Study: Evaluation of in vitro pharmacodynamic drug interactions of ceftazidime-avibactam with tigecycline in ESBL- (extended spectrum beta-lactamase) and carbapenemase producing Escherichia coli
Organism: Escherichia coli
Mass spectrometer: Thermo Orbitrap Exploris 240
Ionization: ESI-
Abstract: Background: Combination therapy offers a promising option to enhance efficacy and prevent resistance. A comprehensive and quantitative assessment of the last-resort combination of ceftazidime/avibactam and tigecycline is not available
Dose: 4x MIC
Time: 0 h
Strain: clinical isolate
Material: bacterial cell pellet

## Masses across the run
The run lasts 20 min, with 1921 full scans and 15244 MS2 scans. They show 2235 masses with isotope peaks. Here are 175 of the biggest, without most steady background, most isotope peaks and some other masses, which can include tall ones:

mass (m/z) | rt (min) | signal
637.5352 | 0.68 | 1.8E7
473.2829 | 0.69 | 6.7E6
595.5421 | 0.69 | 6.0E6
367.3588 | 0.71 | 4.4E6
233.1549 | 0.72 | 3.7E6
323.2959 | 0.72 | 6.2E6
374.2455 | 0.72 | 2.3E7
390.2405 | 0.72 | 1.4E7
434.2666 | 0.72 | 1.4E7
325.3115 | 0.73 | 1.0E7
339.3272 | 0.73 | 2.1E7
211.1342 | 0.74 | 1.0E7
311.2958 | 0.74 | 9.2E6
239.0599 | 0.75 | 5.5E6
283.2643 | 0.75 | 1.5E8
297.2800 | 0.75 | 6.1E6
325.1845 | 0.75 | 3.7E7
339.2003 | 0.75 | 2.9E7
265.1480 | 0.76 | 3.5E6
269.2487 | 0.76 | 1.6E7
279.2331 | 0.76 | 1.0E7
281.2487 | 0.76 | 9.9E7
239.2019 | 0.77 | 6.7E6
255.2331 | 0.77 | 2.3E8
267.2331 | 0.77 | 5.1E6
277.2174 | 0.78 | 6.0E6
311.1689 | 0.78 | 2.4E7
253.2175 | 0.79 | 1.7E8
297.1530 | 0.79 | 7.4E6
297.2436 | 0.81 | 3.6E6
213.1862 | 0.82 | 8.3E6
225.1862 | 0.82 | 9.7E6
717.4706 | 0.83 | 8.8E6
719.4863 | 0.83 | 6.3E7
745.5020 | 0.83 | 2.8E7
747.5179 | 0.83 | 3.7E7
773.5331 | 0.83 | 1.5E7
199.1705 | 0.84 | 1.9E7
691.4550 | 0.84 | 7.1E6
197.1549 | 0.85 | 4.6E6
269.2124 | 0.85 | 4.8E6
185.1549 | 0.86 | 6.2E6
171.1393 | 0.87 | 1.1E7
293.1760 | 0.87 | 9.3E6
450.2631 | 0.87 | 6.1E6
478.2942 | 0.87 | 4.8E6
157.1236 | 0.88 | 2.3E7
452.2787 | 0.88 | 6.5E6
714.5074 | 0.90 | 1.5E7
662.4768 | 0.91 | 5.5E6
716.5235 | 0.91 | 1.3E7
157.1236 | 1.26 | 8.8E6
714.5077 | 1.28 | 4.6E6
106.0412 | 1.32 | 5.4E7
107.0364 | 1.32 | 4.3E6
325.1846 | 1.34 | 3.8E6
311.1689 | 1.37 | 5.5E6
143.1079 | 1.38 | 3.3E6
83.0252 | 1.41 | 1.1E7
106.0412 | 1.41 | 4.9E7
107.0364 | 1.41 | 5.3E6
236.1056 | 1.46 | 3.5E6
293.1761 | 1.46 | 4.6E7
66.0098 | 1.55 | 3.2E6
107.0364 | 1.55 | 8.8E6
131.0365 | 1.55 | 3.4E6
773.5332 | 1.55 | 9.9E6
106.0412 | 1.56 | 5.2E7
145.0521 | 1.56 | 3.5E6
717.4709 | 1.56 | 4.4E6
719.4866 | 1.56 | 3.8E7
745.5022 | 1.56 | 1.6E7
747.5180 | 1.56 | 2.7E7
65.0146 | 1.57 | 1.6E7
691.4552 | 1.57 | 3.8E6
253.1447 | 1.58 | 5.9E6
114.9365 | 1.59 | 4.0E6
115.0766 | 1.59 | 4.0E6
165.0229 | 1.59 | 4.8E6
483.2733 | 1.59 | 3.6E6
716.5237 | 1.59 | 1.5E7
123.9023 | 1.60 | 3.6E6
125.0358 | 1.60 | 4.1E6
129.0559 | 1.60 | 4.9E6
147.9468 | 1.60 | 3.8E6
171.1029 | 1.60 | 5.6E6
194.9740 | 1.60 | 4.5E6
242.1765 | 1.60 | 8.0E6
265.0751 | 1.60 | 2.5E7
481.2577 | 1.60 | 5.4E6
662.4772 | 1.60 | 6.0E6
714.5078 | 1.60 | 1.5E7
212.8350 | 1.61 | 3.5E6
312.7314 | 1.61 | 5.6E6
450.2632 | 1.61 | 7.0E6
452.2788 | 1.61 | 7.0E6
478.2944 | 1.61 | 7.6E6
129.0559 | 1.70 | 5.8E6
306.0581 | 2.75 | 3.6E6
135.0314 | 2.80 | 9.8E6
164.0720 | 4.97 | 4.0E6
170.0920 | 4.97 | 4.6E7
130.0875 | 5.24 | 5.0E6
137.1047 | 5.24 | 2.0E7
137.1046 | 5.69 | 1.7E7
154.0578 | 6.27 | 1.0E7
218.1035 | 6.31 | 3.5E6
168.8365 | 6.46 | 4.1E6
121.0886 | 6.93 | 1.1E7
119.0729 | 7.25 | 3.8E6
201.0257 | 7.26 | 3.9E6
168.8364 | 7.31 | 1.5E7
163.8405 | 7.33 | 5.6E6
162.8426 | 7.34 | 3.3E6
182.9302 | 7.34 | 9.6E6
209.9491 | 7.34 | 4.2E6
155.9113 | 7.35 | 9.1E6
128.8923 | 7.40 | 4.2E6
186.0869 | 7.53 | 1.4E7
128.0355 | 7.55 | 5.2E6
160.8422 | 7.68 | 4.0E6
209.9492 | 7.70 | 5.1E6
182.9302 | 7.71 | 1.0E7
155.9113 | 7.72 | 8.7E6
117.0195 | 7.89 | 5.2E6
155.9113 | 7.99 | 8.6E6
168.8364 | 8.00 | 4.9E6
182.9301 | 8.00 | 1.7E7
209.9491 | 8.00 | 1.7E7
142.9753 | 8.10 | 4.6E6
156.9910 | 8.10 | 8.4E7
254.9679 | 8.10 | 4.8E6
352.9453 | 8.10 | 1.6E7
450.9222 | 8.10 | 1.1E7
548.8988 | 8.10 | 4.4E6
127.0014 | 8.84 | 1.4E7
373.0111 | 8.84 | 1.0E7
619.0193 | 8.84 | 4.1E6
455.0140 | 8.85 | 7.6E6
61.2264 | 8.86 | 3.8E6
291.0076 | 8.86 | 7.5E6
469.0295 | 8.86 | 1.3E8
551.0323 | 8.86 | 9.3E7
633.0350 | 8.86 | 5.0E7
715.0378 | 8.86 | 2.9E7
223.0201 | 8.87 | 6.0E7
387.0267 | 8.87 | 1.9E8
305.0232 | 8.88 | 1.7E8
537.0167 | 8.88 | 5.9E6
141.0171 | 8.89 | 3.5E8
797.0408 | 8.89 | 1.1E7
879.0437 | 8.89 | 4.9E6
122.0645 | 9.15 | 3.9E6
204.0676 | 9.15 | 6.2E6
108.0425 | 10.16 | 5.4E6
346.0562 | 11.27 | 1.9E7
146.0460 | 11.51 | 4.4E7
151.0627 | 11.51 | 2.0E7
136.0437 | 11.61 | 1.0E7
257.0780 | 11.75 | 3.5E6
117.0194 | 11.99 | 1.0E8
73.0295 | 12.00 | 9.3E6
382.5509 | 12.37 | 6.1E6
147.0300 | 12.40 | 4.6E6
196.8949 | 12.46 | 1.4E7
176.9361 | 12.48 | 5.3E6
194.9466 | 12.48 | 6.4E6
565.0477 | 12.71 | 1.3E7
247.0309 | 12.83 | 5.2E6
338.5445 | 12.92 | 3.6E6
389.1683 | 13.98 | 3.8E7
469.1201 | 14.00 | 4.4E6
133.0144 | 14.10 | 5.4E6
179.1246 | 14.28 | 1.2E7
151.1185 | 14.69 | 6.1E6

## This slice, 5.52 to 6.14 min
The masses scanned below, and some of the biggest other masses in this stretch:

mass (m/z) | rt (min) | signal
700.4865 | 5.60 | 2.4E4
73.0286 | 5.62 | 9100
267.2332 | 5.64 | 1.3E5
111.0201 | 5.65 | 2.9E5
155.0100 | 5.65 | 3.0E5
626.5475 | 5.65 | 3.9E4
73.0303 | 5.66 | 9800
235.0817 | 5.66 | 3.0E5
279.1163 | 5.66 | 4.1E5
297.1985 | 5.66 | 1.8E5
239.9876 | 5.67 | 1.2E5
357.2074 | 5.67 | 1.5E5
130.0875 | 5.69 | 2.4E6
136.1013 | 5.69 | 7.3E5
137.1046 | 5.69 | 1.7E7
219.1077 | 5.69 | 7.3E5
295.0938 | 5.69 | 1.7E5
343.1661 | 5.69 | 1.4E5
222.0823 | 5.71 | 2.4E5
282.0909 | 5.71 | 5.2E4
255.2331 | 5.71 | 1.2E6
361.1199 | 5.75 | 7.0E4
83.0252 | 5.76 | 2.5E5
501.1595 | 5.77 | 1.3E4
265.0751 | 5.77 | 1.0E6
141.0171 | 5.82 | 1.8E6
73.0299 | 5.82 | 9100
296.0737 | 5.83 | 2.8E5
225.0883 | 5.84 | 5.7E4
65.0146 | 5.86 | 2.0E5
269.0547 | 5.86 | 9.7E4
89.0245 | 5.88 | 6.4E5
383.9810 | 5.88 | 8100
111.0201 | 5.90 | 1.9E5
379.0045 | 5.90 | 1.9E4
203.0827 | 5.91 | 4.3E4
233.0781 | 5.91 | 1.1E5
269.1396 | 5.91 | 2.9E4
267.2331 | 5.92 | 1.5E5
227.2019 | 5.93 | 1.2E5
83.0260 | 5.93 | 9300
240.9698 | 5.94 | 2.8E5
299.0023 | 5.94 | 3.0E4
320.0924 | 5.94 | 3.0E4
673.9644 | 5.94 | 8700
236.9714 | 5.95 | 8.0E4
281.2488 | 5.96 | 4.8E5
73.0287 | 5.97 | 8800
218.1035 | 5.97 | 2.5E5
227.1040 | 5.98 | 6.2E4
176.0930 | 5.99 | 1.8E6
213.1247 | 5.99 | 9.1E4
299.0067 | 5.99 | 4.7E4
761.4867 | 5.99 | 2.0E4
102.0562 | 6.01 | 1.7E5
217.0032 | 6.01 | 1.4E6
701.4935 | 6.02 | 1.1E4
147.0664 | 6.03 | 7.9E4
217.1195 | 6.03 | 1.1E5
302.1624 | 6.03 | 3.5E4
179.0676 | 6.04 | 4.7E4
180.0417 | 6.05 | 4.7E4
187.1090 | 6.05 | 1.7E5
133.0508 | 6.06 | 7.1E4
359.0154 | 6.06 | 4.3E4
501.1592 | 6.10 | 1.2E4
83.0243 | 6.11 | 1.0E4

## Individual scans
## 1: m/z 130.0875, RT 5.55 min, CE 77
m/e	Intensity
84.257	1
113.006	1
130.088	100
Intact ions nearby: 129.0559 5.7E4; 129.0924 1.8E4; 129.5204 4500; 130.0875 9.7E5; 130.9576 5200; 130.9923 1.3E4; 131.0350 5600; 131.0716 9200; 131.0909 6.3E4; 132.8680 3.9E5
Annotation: Ion formula C6H12NO2-; adduct and structure open. This scan alone may not settle the call.

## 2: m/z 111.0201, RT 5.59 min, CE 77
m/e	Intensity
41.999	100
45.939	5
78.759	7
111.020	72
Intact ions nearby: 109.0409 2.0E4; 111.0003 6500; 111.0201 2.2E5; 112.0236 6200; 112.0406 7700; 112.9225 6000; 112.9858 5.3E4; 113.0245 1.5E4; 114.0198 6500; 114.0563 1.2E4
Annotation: Ion formula C4H3N2O2-; adduct and structure open. This scan alone may not settle the call. (p = 0.98).
Assigned peaks: 111.020 precursor; 41.999 CNO- (C3H3NO lost)

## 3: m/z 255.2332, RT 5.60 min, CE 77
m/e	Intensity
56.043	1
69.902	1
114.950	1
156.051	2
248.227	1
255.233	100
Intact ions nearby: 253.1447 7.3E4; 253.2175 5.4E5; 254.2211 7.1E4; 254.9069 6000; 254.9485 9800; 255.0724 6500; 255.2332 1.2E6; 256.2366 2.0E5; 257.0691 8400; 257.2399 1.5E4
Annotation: Ion formula C16H31O2-; adduct and structure open.

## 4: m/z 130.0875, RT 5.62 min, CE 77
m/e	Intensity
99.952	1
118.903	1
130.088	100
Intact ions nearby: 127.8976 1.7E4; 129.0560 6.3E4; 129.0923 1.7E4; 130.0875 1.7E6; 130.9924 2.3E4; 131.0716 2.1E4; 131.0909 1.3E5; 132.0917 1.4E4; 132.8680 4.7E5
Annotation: Ion formula C6H12NO2-; adduct and structure open. This scan alone may not settle the call.

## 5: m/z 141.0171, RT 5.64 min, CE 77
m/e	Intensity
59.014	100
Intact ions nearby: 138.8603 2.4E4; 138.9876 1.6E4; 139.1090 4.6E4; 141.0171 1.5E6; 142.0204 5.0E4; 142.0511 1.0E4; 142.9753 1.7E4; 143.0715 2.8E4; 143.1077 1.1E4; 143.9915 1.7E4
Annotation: Tentative composition C4H6NaO4-. This ion alone may not settle the call. (p = 0.81).
Assigned peaks: 59.014 C2H3O2- (C2H3NaO2 lost)

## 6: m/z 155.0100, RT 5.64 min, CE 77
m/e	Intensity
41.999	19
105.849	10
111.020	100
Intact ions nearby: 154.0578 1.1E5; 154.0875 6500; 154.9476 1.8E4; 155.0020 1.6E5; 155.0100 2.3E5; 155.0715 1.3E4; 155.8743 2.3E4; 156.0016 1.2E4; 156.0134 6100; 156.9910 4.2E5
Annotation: C5H3N2O4-; most likely C5H4N2O4 as [M-H]-. No structure assigned. (p = 0.98).
Assigned peaks: 111.020 C4H3N2O2- (CO2 lost); 41.999 CNO- (C4H3NO3 lost)
Ranked candidates for C5H4N2O4 [M-H]-: Orotic acid, O=C(O)c1cc(O)nc(O)n1 36%; 1H-pyrazole-3,5-dicarboxylic acid, O=C(O)c1cc(C(=O)O)[nH]n1 5%; 2,4-dihydroxypyrimidine-5-carboxylic acid, O=C(O)c1c[nH]c(=O)[nH]c1=O 3%; something else 56%

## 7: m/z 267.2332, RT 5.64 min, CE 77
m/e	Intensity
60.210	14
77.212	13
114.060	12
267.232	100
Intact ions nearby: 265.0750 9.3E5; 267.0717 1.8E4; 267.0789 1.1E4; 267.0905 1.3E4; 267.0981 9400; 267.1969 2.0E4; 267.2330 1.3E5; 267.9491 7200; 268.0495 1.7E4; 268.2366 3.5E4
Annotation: Tentative composition C17H31O2-. This scan alone may not settle the call.

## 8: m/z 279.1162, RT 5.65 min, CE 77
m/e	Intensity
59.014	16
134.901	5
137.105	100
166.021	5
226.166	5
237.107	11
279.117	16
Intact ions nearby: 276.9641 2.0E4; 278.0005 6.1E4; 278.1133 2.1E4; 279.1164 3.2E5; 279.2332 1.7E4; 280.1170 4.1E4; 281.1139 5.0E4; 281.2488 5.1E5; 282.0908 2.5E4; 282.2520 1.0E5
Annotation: Mass differences fit C2H2O to 237.107.

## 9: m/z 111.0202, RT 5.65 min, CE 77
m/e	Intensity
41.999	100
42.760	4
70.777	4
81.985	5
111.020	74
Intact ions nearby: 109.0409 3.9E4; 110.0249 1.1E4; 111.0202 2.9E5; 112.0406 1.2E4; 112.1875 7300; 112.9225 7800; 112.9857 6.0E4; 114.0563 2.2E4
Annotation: Ion formula C4H3N2O2-; adduct and structure open. This scan alone may not settle the call. (p = 0.98).
Assigned peaks: 111.020 precursor; 41.999 CNO- (C3H3NO lost)

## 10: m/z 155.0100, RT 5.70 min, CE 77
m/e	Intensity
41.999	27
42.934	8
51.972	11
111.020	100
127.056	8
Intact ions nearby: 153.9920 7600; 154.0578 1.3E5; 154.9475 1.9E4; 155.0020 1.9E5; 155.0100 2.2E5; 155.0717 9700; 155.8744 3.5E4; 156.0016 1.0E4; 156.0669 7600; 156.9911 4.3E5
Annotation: C5H3N2O4-; most likely C5H4N2O4 as [M-H]-. No structure assigned. (p = 0.99).
Assigned peaks: 111.020 C4H3N2O2- (CO2 lost); 41.999 CNO- (C4H3NO3 lost)
Ranked candidates for C5H4N2O4 [M-H]-: Orotic acid, O=C(O)c1cc(O)nc(O)n1 36%; 1H-pyrazole-3,5-dicarboxylic acid, O=C(O)c1cc(C(=O)O)[nH]n1 4%; something else 60%

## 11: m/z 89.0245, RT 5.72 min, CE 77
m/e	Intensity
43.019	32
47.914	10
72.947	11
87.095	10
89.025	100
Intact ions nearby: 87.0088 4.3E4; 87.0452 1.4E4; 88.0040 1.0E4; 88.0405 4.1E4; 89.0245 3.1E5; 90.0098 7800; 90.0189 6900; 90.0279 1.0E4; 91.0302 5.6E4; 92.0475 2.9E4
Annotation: Ion formula C3H5O3-; adduct and structure open. (p = 1.00).
Assigned peaks: 89.025 precursor; 43.019 C2H3O- (CH2O2 lost)

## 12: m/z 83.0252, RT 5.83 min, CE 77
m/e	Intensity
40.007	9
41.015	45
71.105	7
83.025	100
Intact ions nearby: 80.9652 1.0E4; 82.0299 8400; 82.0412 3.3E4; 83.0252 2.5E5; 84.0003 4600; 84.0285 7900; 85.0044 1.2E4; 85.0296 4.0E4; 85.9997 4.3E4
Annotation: Ion formula C3H3N2O-; adduct and structure open. (p = 1.00).
Ranked candidates for C3H4N2O [M-H]-: 1,3-Dihydroimidazol-2-one, O=c1[nH]cc[nH]1 28%; Cyanoacetamide, N#CCC(N)=O 3%; something else 69%

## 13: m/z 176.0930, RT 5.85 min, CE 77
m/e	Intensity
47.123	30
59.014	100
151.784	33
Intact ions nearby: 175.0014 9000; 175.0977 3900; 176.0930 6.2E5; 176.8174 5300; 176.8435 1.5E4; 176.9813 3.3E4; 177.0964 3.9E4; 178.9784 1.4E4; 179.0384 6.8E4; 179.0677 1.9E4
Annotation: Ion formula C7H14NO4-; adduct and structure open. This scan alone may not settle the call. (p = 0.96).
Assigned peaks: 59.014 C2H3O2- (C5H11NO2 lost)

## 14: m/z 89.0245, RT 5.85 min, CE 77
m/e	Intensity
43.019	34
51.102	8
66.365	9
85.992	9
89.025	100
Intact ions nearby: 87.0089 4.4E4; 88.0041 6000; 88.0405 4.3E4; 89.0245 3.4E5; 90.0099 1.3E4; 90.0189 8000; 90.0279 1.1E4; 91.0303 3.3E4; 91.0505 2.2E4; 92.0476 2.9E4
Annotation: Ion formula C3H5O3-; adduct and structure open. (p = 1.00).
Assigned peaks: 89.025 precursor; 43.019 C2H3O- (CH2O2 lost)

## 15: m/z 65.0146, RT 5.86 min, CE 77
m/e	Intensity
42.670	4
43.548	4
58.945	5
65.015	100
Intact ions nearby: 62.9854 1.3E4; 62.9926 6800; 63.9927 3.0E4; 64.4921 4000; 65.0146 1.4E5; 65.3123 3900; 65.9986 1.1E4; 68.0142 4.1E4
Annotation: Ion formula C3HN2-; adduct and structure open. This ion alone may not settle the call.

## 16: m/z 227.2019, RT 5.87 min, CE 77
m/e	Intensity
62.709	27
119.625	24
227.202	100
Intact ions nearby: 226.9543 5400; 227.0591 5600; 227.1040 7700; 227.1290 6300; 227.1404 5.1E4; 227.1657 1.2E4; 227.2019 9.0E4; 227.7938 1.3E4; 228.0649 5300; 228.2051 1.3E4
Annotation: Ion formula C14H27O2-; adduct and structure open. This scan alone may not settle the call.

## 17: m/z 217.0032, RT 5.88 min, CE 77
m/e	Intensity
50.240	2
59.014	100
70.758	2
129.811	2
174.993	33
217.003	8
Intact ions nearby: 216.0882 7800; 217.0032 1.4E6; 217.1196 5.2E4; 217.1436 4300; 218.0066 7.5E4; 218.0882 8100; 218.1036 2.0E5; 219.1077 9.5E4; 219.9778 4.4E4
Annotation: Tentative composition C4H9O8S-. This ion alone may not settle the call. (p = 0.70).
Assigned peaks: 217.003 precursor; 174.993 C2H7O7S- (C2H2O lost); 59.014 C2H3O2- (C2H6O6S lost)

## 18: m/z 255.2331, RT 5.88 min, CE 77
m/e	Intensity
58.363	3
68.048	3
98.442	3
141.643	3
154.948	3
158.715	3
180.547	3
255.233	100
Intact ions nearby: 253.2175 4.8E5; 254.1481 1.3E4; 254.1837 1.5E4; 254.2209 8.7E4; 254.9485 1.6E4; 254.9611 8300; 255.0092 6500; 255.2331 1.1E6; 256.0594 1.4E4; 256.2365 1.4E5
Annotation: Ion formula C16H31O2-; adduct and structure open. This scan alone may not settle the call.

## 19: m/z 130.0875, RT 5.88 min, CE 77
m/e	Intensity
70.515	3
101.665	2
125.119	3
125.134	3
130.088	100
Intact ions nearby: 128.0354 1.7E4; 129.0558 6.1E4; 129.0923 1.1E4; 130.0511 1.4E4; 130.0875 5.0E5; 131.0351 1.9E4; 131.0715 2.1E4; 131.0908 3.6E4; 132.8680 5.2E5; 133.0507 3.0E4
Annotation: Ion formula C6H12NO2-; adduct and structure open. This scan alone may not settle the call.

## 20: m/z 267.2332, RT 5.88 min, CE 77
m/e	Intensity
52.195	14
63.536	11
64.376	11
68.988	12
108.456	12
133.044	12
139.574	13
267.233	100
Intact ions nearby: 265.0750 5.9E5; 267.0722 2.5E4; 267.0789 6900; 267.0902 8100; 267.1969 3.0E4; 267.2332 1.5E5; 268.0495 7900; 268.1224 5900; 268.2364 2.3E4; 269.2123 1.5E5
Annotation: Tentative composition C17H31O2-. This scan alone may not settle the call.

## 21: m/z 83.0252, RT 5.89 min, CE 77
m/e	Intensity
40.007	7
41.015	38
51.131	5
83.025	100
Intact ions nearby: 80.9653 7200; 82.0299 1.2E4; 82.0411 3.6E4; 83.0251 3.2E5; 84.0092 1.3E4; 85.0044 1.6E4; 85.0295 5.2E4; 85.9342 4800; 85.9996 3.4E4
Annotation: C3H3N2O-; most likely C3H4N2O as [M-H]-. No structure assigned. (p = 0.98).
Ranked candidates for C3H4N2O [M-H]-: N-cyanoacetamide, CC(=O)NC#N 45%; something else 55%

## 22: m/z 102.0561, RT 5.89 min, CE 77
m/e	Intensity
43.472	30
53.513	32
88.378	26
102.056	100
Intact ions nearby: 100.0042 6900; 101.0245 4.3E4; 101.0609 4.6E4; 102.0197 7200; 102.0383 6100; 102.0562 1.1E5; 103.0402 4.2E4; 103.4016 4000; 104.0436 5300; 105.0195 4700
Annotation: Ion formula C4H8NO2-; adduct and structure open. This scan alone may not settle the call.

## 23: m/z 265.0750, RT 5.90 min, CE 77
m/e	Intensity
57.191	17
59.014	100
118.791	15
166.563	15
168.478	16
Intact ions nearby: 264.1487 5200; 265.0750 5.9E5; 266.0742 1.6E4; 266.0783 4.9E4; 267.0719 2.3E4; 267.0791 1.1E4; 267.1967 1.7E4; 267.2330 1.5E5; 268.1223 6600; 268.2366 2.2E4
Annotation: Ion formula C10H17O6S-; adduct and structure open. This scan alone may not settle the call. (p = 0.92).
Assigned peaks: 59.014 C2H3O2-

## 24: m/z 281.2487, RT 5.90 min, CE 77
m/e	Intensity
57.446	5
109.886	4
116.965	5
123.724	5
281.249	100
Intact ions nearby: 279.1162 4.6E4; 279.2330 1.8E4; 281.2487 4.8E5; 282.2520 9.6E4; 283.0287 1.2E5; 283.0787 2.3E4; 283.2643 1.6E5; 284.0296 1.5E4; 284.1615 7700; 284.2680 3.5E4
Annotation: Ion formula C18H33O2-; adduct and structure open. This scan alone may not settle the call.

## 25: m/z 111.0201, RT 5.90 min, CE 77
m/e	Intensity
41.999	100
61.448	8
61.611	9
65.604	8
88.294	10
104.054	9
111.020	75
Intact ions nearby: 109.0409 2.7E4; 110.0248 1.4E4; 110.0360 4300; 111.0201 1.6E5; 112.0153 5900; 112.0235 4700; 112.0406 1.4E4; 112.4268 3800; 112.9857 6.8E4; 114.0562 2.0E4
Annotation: Ion formula C4H3N2O2-; adduct and structure open. This scan alone may not settle the call. (p = 0.98).
Assigned peaks: 111.020 precursor; 41.999 CNO- (C3H3NO lost)

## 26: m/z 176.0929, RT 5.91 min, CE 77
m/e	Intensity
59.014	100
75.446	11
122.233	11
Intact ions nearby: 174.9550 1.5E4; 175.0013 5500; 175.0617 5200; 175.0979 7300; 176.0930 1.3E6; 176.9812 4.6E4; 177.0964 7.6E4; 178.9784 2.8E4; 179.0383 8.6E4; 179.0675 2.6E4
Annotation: Ion formula C7H14NO4-; adduct and structure open. This scan alone may not settle the call. (p = 0.97).
Assigned peaks: 59.014 C2H3O2- (C5H11NO2 lost)

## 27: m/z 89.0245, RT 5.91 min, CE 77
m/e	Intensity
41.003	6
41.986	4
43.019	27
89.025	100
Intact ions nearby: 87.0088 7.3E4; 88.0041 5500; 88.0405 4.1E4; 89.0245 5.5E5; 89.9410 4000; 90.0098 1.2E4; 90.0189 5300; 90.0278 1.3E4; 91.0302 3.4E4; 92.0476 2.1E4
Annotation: Ion formula C3H5O3-; adduct and structure open. (p = 1.00).
Assigned peaks: 89.025 precursor; 43.019 C2H3O- (CH2O2 lost); 41.003 C2HO- (CH4O2 lost)

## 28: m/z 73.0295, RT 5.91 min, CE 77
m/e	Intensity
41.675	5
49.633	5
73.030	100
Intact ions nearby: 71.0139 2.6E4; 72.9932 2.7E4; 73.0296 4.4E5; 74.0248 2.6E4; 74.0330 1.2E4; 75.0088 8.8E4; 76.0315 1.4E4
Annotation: Ion formula C3H5O2-; adduct and structure open. This scan alone may not settle the call.

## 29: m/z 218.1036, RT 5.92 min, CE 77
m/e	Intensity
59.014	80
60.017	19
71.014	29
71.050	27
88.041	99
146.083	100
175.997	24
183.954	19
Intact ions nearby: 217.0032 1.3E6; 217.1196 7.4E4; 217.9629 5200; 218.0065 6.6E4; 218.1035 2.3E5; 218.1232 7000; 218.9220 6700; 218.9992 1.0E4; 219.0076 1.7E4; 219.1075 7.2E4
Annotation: Tentative: pantothenic acid (C9H17NO5, [M-H]-), CC(C)(CO)C(O)C(=O)NCCC(=O)O, or a close isomer. Class: Organooxygen compounds.
Assigned peaks: 146.083 C6H12NO3- (C3H4O2 lost); 88.041 C3H6NO2- (C6H10O3 lost); 71.050 C4H7O- (C5H9NO4 lost); 71.014 C3H3O2- (C6H13NO3 lost); 59.014 C2H3O2- (C7H13NO3 lost)

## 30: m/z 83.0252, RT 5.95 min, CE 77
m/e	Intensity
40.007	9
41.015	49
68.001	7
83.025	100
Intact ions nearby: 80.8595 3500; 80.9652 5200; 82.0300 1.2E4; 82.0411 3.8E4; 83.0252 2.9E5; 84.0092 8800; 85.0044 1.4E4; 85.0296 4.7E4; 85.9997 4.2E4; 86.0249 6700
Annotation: C3H3N2O-; most likely C3H4N2O as [M-H]-. No structure assigned. (p = 0.99).
Assigned peaks: 83.025 precursor; 68.001 C2N2O-•
Ranked candidates for C3H4N2O [M-H]-: N-cyanoacetamide, CC(=O)NC#N 43%; something else 57%

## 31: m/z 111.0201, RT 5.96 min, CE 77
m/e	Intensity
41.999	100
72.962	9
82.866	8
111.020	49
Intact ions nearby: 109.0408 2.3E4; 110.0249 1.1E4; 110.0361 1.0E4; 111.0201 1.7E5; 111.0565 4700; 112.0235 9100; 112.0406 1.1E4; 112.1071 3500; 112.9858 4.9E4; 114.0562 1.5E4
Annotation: Ion formula C4H3N2O2-; adduct and structure open. (p = 1.00).
Assigned peaks: 111.020 precursor; 41.999 CNO- (C3H3NO lost)

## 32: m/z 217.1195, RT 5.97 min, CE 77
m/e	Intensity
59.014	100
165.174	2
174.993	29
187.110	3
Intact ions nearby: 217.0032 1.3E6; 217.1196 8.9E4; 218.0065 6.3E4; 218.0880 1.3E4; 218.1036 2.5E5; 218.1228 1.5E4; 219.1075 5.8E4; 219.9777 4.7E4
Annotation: Ion formula C9H17N2O4-; adduct and structure open. (p = 0.99).
Assigned peaks: 59.014 C2H3O2- (C7H14N2O2 lost)

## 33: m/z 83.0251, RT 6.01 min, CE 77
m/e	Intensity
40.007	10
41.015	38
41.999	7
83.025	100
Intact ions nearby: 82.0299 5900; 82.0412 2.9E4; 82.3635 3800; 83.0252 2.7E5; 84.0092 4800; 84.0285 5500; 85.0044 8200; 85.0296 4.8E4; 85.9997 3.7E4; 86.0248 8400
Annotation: C3H3N2O-; most likely C3H4N2O as [M-H]-. No structure assigned. (p = 0.98).
Assigned peaks: 83.025 precursor; 41.999 CNO- (C2H3N lost)
Ranked candidates for C3H4N2O [M-H]-: N-cyanoacetamide, CC(=O)NC#N 20%; something else 80%

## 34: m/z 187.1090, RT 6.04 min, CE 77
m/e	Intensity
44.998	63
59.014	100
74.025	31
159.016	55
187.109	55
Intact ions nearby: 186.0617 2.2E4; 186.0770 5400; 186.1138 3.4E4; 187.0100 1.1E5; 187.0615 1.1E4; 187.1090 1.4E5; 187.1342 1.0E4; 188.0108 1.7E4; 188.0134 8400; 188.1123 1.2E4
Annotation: Ion formula C8H15N2O3-; adduct and structure open. (p = 0.99).
Assigned peaks: 187.109 precursor; 74.025 C2H4NO2- (C6H11NO lost); 59.014 C2H3O2- (C6H12N2O lost); 44.998 CHO2- (C7H14N2O lost)

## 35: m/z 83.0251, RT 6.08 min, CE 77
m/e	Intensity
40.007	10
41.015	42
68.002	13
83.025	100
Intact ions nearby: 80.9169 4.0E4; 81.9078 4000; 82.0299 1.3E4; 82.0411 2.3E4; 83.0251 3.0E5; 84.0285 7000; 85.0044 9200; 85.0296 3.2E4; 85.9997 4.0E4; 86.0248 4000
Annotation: C3H3N2O-; most likely C3H4N2O as [M-H]-. No structure assigned. (p = 0.99).
Assigned peaks: 83.025 precursor; 68.002 C2N2O-•
Ranked candidates for C3H4N2O [M-H]-: N-cyanoacetamide, CC(=O)NC#N 43%; something else 57%

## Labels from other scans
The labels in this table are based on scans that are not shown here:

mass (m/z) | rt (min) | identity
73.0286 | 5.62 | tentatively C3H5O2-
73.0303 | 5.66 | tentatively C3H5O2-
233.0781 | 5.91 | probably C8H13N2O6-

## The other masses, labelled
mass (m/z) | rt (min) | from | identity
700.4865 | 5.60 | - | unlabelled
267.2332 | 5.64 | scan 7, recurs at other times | tentatively C17H31O2- (perhaps background, or a peak's tail)
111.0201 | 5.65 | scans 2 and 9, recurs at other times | probably C4H3N2O2- (perhaps background, or a peak's tail)
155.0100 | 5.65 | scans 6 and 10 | probably C5H4N2O4 [M-H]-
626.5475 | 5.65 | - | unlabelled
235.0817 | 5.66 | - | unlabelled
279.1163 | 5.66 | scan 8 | unlabelled
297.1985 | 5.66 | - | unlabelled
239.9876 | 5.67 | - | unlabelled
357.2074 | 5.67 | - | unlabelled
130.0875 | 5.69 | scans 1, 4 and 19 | probably C6H12NO2-
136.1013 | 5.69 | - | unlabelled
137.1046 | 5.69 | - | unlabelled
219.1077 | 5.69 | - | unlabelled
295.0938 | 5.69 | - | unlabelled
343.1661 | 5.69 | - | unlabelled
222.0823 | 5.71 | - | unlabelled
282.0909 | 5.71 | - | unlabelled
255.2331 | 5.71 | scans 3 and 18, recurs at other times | probably C16H31O2- (perhaps background, or a peak's tail)
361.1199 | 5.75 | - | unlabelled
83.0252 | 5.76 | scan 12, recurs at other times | C3H3N2O- (perhaps background, or a peak's tail)
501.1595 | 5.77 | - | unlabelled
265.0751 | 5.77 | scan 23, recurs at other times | probably C10H17O6S- (perhaps background, or a peak's tail)
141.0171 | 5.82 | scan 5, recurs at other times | tentatively C4H6NaO4- (perhaps background, or a peak's tail)
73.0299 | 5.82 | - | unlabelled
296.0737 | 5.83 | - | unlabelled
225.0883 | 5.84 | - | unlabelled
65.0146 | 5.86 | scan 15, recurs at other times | probably C3HN2- (perhaps background, or a peak's tail)
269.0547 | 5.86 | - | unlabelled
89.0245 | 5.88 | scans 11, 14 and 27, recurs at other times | C3H5O3- (perhaps background, or a peak's tail)
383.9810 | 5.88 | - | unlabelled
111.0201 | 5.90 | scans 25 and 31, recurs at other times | probably C4H3N2O2- (perhaps background, or a peak's tail)
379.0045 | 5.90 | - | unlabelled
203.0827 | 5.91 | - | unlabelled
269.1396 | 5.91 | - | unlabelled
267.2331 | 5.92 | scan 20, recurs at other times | tentatively C17H31O2- (perhaps background, or a peak's tail)
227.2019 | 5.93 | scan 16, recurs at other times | probably C14H27O2- (perhaps background, or a peak's tail)
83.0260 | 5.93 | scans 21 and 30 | probably C3H4N2O [M-H]-
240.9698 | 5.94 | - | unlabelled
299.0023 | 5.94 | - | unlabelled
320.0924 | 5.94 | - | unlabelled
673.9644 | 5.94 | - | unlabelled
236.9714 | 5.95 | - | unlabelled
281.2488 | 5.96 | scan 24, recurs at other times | probably C18H33O2- (perhaps background, or a peak's tail)
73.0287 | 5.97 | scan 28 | probably C3H5O2-
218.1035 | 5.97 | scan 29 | tentatively pantothenic acid or an isomer, C9H17NO5 [M-H]-
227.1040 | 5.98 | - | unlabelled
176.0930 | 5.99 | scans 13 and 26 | probably C7H14NO4-
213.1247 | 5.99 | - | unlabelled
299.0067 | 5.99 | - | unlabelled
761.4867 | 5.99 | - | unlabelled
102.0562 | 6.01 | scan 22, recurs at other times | probably C4H8NO2- (perhaps background, or a peak's tail)
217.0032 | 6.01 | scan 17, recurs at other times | tentatively C4H9O8S- (perhaps background, or a peak's tail)
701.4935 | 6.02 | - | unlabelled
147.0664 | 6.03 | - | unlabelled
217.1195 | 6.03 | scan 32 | C9H17N2O4-
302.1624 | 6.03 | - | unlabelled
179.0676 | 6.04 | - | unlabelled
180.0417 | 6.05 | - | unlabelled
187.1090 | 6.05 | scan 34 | C8H15N2O3-
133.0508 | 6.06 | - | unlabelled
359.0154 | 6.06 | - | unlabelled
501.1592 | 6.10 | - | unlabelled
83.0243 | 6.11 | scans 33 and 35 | probably C3H4N2O [M-H]-